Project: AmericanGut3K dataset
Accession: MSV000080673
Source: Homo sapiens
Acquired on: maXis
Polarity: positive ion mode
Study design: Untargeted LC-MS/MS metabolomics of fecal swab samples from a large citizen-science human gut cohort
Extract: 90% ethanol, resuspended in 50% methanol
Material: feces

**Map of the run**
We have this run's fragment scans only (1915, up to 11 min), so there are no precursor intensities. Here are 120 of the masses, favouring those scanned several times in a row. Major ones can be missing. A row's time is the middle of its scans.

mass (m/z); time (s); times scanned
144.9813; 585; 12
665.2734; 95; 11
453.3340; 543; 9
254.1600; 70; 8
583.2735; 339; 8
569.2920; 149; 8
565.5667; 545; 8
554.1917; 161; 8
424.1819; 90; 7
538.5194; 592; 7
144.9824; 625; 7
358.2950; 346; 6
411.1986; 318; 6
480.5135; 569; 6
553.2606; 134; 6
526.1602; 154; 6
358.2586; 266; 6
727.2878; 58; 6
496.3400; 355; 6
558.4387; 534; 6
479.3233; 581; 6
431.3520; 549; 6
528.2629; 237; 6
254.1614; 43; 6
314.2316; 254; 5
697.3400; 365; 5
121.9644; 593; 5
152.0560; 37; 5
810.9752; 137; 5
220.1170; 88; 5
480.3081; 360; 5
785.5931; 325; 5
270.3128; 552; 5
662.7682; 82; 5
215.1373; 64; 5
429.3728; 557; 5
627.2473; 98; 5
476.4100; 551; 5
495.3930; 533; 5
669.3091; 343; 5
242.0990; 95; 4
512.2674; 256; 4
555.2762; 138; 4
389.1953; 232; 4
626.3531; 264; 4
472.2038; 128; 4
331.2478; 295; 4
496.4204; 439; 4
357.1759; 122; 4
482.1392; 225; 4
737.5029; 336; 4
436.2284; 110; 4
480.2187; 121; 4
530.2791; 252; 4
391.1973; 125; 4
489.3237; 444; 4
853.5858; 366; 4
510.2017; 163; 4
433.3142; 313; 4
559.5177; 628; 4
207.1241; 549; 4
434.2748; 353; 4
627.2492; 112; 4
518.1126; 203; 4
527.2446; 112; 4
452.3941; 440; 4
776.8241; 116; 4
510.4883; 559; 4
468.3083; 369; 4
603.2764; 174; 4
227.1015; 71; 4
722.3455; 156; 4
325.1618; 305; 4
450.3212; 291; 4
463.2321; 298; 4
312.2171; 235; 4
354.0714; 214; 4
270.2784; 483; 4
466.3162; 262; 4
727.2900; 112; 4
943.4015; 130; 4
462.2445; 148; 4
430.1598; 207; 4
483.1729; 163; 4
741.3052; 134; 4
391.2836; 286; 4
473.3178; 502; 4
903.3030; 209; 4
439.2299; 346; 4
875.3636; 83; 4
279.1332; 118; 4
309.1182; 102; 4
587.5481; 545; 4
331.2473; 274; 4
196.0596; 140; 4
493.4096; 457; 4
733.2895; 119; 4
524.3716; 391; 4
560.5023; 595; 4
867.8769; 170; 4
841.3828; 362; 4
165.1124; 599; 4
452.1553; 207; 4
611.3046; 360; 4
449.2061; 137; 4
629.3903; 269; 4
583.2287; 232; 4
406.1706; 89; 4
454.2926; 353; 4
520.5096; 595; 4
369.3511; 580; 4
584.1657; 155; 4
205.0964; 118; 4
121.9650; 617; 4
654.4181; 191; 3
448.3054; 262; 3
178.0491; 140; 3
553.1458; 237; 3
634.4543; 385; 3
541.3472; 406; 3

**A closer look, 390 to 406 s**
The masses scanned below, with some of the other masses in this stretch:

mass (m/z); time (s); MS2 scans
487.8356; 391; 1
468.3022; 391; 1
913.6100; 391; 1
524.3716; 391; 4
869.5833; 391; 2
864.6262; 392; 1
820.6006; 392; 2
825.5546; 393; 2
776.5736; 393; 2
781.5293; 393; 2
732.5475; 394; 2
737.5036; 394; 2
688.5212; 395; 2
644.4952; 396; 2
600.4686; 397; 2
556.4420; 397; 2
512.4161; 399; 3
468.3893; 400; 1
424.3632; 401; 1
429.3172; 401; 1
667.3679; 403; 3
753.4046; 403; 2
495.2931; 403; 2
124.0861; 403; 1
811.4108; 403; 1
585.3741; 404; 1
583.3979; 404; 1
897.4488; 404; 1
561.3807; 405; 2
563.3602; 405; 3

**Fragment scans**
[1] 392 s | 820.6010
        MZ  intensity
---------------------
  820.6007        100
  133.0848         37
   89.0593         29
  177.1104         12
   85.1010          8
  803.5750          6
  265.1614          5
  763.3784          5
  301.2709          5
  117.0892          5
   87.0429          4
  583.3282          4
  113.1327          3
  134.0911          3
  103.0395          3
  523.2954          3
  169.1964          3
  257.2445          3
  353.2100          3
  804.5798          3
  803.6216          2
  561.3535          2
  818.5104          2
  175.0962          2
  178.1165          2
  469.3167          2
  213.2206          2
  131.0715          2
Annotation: Low-mass fragments fit 113.1327 C8H17+, 89.0593 C4H9O2+, 87.0429 C4H7O2+, 85.1010 C6H13+. Commonly read as 89.0593 (polyethylene glycol unit), though other structures fit.

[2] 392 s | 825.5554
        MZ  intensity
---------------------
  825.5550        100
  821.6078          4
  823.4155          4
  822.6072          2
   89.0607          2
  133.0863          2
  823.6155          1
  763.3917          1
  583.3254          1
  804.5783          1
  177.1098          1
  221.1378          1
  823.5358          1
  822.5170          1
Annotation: Ion formula probably C40H82NaO15+. Another ion of the same compound would help confirm this.

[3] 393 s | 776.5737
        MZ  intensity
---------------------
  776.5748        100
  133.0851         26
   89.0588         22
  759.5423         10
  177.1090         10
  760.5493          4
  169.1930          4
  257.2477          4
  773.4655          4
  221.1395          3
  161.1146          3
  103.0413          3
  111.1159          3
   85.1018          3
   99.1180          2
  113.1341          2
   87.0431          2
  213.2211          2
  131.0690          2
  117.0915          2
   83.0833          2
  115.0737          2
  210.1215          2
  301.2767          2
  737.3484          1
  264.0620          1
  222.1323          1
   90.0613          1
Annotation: Mass differences fit NH3 to 759.5423. Low-mass fragments fit 169.1930 C12H25+, 111.1159 C8H15+, 89.0588 C4H9O2+, 87.0431 C4H7O2+, 85.1018 C6H13+. Commonly read as 89.0588 (polyethylene glycol unit), though other structures fit.

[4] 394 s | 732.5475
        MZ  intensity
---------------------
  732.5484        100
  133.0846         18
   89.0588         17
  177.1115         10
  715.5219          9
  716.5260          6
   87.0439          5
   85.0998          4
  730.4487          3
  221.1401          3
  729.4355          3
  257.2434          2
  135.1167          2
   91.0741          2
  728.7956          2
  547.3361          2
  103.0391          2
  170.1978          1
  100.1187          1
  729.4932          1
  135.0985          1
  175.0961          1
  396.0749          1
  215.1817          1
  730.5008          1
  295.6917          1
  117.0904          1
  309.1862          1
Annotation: Low-mass fragments fit 135.1167 C10H15+, 91.0741 C4H11O2+, 89.0588 C4H9O2+, 87.0439 C4H7O2+, 85.0998 C6H13+. Commonly read as 89.0588 (polyethylene glycol unit), though other structures fit.

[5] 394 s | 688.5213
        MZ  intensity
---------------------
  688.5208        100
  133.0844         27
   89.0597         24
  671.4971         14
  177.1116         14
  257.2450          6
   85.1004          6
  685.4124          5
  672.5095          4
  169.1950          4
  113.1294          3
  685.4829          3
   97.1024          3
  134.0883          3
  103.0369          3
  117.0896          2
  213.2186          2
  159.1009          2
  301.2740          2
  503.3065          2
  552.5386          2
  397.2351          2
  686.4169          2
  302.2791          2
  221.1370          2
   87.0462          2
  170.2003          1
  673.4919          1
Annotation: Likely formula C34H70O12 ([M+NH4]+, ion C34H74NO12+). Confidence 0.84.
Peaks: 688.5208 C34H74NO12+ precursor; 257.2450 C16H33O2+; 221.1370 C10H21O5+; 213.2186 C14H29O+; 177.1116 C8H17O4+; 169.1950 C12H25+; 159.1009 C8H15O3+; 133.0844 C6H13O3+; 117.0896 C6H13O2+; 89.0597 C4H9O2+; 85.1004 C6H13+
Candidates for C34H70O12 [M+NH4]+, with the chance of each: CCCCCCCCCCCCOCCOCCOCCOCCOCCOCCOCCOCCOCCOCCOCCO, p=48%; other, p=52%

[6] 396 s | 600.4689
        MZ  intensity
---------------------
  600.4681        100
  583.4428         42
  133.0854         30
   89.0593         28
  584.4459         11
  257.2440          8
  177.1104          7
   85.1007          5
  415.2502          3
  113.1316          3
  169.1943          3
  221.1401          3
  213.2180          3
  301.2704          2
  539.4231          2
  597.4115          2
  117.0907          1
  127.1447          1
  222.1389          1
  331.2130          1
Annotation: [M+NH4]+ of C30H62O10; a weak lead is Polidocanol, CCCCCCCCCCCCOCCOCCOCCOCCOCCOCCOCCOCCOCCO or something close to it. Confidence 0.55.
Peaks: 600.4681 C30H66NO10+ precursor; 415.2502 C18H39O10+; 301.2704 C18H37O3+; 257.2440 C16H33O2+; 213.2180 C14H29O+; 177.1104 C8H17O4+; 169.1943 C12H25+; 133.0854 C6H13O3+; 113.1316 C8H17+; 89.0593 C4H9O2+; 85.1007 C6H13+

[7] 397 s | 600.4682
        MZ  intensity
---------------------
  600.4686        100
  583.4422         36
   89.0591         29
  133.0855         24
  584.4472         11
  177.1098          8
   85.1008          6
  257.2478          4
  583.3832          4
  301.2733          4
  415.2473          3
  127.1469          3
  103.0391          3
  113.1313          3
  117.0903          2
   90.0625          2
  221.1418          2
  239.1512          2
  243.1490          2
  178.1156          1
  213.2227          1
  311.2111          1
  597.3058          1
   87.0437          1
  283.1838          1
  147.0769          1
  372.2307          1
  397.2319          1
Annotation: [M+NH4]+ of C30H62O10; a weak lead is Polidocanol, CCCCCCCCCCCCOCCOCCOCCOCCOCCOCCOCCOCCOCCO or something close to it. Confidence 0.54.
Peaks: 600.4686 C30H66NO10+ precursor; 301.2733 C18H37O3+; 177.1098 C8H17O4+; 133.0855 C6H13O3+; 127.1469 C9H19+; 117.0903 C6H13O2+; 113.1313 C8H17+; 103.0391 C4H7O3+; 89.0591 C4H9O2+; 85.1008 C6H13+

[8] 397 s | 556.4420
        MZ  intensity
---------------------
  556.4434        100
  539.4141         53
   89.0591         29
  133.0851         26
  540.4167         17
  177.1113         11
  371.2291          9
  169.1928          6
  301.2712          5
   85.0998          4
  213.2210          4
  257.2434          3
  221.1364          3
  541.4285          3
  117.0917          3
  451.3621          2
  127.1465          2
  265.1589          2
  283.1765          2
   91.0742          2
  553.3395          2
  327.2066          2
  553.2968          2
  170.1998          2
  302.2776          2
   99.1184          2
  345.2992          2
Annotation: Mass differences fit NH3 to 539.4141. Low-mass fragments fit 169.1928 C12H25+, 89.0591 C4H9O2+, 85.0998 C6H13+. Commonly read as 89.0591 (polyethylene glycol unit), though other structures fit. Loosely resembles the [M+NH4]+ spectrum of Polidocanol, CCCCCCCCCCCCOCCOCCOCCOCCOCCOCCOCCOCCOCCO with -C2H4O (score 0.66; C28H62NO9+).

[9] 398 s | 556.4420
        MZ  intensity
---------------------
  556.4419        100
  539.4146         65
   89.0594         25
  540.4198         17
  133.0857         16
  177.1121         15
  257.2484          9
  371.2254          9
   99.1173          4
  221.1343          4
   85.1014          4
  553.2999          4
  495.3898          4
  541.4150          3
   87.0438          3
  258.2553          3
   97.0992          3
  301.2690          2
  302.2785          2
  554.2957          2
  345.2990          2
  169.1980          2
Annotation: [M+NH4]+ of C28H58O9; a weak lead is Octaethylene glycol monododecyl ether, CCCCCCCCCCCCOCCOCCOCCOCCOCCOCCOCCOCCO or something close to it. Confidence 0.62.
Peaks: 556.4419 C28H62NO9+ precursor; 539.4146 C28H59O9+; 371.2254 C16H35O9+; 177.1121 C8H17O4+; 133.0857 C6H13O3+; 99.1173 C7H15+; 89.0594 C4H9O2+; 87.0438 C4H7O2+; 85.1014 C6H13+

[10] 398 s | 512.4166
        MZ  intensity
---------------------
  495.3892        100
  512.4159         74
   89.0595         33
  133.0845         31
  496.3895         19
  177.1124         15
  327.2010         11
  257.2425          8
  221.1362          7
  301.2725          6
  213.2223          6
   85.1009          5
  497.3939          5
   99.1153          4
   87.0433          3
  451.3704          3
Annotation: [M+NH4]+ of C26H54O8; a weak lead is Dodecylheptaglycol, CCCCCCCCCCCCOCCOCCOCCOCCOCCOCCOCCO or something close to it. Confidence 0.68. Likely class: Organooxygen compounds.
Peaks: 512.4159 C26H58NO8+ precursor; 495.3892 C26H55O8+; 327.2010 C14H31O8+; 221.1362 C10H21O5+; 177.1124 C11H15NO+•; 133.0845 C6H13O3+; 89.0595 C4H9O2+; 85.1009 C6H13+

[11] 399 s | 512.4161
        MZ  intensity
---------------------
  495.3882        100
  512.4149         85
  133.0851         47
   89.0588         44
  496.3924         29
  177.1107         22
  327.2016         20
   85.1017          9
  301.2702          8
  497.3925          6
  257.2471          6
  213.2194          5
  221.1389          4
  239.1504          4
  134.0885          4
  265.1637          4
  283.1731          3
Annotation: [M+NH4]+ of C26H54O8; a weak lead is Dodecylheptaglycol, CCCCCCCCCCCCOCCOCCOCCOCCOCCOCCOCCO or something close to it. Confidence 0.69. Likely class: Organooxygen compounds.
Peaks: 512.4149 C26H58NO8+ precursor; 495.3882 C26H55O8+; 257.2471 C16H33O2+; 213.2194 C14H29O+; 177.1107 C8H17O4+; 133.0851 C6H13O3+; 89.0588 C4H9O2+; 85.1017 C6H13+

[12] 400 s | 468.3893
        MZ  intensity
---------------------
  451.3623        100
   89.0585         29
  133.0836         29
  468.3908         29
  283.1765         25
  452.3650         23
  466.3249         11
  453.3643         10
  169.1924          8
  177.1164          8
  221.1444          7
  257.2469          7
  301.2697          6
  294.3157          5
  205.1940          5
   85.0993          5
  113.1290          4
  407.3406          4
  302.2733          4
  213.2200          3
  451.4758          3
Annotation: Ion formula probably C24H54NO7+. This scan alone may not settle the call. Confidence 0.74.
Peaks: 468.3908 C24H54NO7+ precursor; 451.3623 C24H51O7+; 257.2469 C16H33O2+; 205.1940 C15H25+; 85.0993 C6H13+
Candidates for C24H50O7 [M+NH4]+, with the chance of each: Hexaethylene glycol monododecyl ether, CCCCCCCCCCCCOCCOCCOCCOCCOCCOCCO, p=27%; other, p=73%

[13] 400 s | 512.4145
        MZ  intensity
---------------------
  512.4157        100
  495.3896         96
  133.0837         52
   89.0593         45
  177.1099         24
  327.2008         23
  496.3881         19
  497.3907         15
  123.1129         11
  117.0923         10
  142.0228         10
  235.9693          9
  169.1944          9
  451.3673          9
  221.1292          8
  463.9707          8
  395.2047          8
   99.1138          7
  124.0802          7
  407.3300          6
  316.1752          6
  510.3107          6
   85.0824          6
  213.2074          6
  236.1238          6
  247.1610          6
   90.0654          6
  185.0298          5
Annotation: Ion formula probably C26H58NO8+. This scan alone may not settle the call.

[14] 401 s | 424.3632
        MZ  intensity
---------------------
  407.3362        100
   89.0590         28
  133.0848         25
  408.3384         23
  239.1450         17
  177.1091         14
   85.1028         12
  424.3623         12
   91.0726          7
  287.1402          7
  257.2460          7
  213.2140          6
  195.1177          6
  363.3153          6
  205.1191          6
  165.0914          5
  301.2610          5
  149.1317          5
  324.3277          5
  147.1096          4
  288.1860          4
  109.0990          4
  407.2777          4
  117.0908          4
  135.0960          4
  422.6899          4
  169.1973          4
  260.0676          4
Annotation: Ion formula probably C22H50NO6+. Another ion of the same compound would help confirm this. Confidence 0.83.
Peaks: 424.3623 C22H50NO6+ precursor; 407.3362 C22H47O6+; 149.1317 C11H17+

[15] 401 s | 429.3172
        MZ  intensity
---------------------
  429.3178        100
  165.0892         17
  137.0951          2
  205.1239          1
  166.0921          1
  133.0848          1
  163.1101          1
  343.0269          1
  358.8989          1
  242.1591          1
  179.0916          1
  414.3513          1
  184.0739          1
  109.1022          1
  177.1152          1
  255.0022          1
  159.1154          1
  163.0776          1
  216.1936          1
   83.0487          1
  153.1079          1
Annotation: Ion formula probably C24H45O6+. This scan alone may not settle the call. Confidence 0.78.
Peaks: 429.3178 C24H45O6+ precursor; 165.0892 C10H13O2+; 163.1101 C11H15O+; 137.0951 C9H13O+

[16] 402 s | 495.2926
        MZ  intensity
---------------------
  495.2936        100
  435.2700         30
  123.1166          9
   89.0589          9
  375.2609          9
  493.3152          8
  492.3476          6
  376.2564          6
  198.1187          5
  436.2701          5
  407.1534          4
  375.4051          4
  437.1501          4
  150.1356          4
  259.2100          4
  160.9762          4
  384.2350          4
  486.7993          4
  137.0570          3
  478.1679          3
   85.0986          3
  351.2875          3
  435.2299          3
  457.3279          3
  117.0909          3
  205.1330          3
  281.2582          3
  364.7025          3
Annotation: Mass differences fit C2H4O2 to 435.2700. Low-mass fragments fit 123.1166 C9H15+, 117.0909 C6H13O2+, 89.0589 C4H9O2+. Commonly read as 89.0589 (polyethylene glycol unit), though other structures fit.

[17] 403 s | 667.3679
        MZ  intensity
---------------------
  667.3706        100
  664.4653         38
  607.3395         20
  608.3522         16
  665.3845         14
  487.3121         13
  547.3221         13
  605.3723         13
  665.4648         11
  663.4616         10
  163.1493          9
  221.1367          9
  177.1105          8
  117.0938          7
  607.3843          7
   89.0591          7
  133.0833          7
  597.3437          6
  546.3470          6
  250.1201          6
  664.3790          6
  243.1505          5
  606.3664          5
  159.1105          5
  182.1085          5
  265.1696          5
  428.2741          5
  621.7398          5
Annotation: Mass differences fit C2H4O2 to 607.3395. Low-mass fragments fit 89.0591 C4H9O2+. Commonly read as 89.0591 (polyethylene glycol unit), though other structures fit.

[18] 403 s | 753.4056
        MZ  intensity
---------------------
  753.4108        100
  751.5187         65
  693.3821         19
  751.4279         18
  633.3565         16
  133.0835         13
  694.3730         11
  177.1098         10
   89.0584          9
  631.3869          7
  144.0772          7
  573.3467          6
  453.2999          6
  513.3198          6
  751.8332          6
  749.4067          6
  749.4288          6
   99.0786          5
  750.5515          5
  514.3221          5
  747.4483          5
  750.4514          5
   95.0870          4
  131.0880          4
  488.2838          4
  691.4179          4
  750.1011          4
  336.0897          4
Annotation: Mass differences fit C2H4O2 to 693.3821. Low-mass fragments fit 89.0584 C4H9O2+.

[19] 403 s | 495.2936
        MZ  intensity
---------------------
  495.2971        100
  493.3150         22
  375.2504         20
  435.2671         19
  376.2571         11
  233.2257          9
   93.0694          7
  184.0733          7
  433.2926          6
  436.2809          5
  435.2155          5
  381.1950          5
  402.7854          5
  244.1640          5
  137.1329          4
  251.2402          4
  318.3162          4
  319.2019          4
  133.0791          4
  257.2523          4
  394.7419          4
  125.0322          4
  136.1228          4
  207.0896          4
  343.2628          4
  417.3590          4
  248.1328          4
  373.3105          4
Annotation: Mass differences fit C2H4O2 to 435.2671. Low-mass fragments fit 93.0694 C7H9+.

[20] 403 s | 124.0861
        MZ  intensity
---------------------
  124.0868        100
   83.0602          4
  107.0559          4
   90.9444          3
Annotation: Composition C6H10N3+; not identified further.

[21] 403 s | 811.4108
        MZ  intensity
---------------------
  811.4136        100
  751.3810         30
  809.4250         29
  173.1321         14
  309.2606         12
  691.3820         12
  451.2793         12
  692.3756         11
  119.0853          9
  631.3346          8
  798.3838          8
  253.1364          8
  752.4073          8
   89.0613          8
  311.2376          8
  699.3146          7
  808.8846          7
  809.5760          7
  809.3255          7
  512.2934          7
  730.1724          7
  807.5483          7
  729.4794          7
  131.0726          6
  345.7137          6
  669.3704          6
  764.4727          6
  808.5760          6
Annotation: Mass differences fit C2H4O2 to 751.3810. Low-mass fragments fit 173.1321 C13H17+, 119.0853 C9H11+.

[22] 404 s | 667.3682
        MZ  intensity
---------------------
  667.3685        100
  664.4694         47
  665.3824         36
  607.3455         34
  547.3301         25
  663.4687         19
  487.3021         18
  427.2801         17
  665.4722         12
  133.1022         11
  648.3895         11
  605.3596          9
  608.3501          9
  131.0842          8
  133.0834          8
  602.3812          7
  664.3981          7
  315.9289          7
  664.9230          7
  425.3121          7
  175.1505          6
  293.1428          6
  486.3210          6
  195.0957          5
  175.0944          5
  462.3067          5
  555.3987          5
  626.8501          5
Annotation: Mass differences fit C2H4O2 to 607.3455, C6H12O6 to 487.3021. Low-mass fragments fit 131.0842 C10H11+.

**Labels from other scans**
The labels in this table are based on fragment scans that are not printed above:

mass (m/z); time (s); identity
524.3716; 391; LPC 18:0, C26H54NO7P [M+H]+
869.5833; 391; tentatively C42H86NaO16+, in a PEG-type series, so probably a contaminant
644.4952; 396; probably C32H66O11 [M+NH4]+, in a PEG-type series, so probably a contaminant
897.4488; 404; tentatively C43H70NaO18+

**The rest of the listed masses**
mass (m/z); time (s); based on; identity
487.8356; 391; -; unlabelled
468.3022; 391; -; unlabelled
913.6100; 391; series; probably an ethoxylated polymer, one of a series with steps of C2H4O
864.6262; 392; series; probably an ethoxylated polymer, one of a series with steps of C2H4O
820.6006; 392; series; probably an ethoxylated polymer, one of a series with steps of C2H4O
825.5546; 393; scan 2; tentatively C40H82NaO15+, in a PEG-type series, so probably a contaminant
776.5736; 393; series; probably an ethoxylated polymer, one of a series with steps of C2H4O
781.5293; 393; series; probably an ethoxylated polymer, one of a series with steps of C2H4O
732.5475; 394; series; probably an ethoxylated polymer, one of a series with steps of C2H4O
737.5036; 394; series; probably an ethoxylated polymer, one of a series with steps of C2H4O
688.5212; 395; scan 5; probably C34H70O12 [M+NH4]+, in a PEG-type series, so probably a contaminant
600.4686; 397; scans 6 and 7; tentatively Polidocanol or an isomer, C30H62O10 [M+NH4]+, usually a lab contaminant
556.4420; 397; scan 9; tentatively Octaethylene glycol monododecyl ether or an isomer, C28H58O9 [M+NH4]+, usually a lab contaminant
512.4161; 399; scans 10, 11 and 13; tentatively Dodecylheptaglycol or an isomer, C26H54O8 [M+NH4]+, usually a lab contaminant
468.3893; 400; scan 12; tentatively C24H54NO7+, in a PEG-type series, so probably a contaminant
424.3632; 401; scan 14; tentatively C22H50NO6+, in a PEG-type series, so probably a contaminant
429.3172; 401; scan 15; tentatively C24H45O6+
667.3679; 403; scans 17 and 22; unlabelled
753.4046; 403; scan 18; unlabelled
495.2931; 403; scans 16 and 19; unlabelled
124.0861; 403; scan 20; probably C6H10N3+
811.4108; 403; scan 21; unlabelled
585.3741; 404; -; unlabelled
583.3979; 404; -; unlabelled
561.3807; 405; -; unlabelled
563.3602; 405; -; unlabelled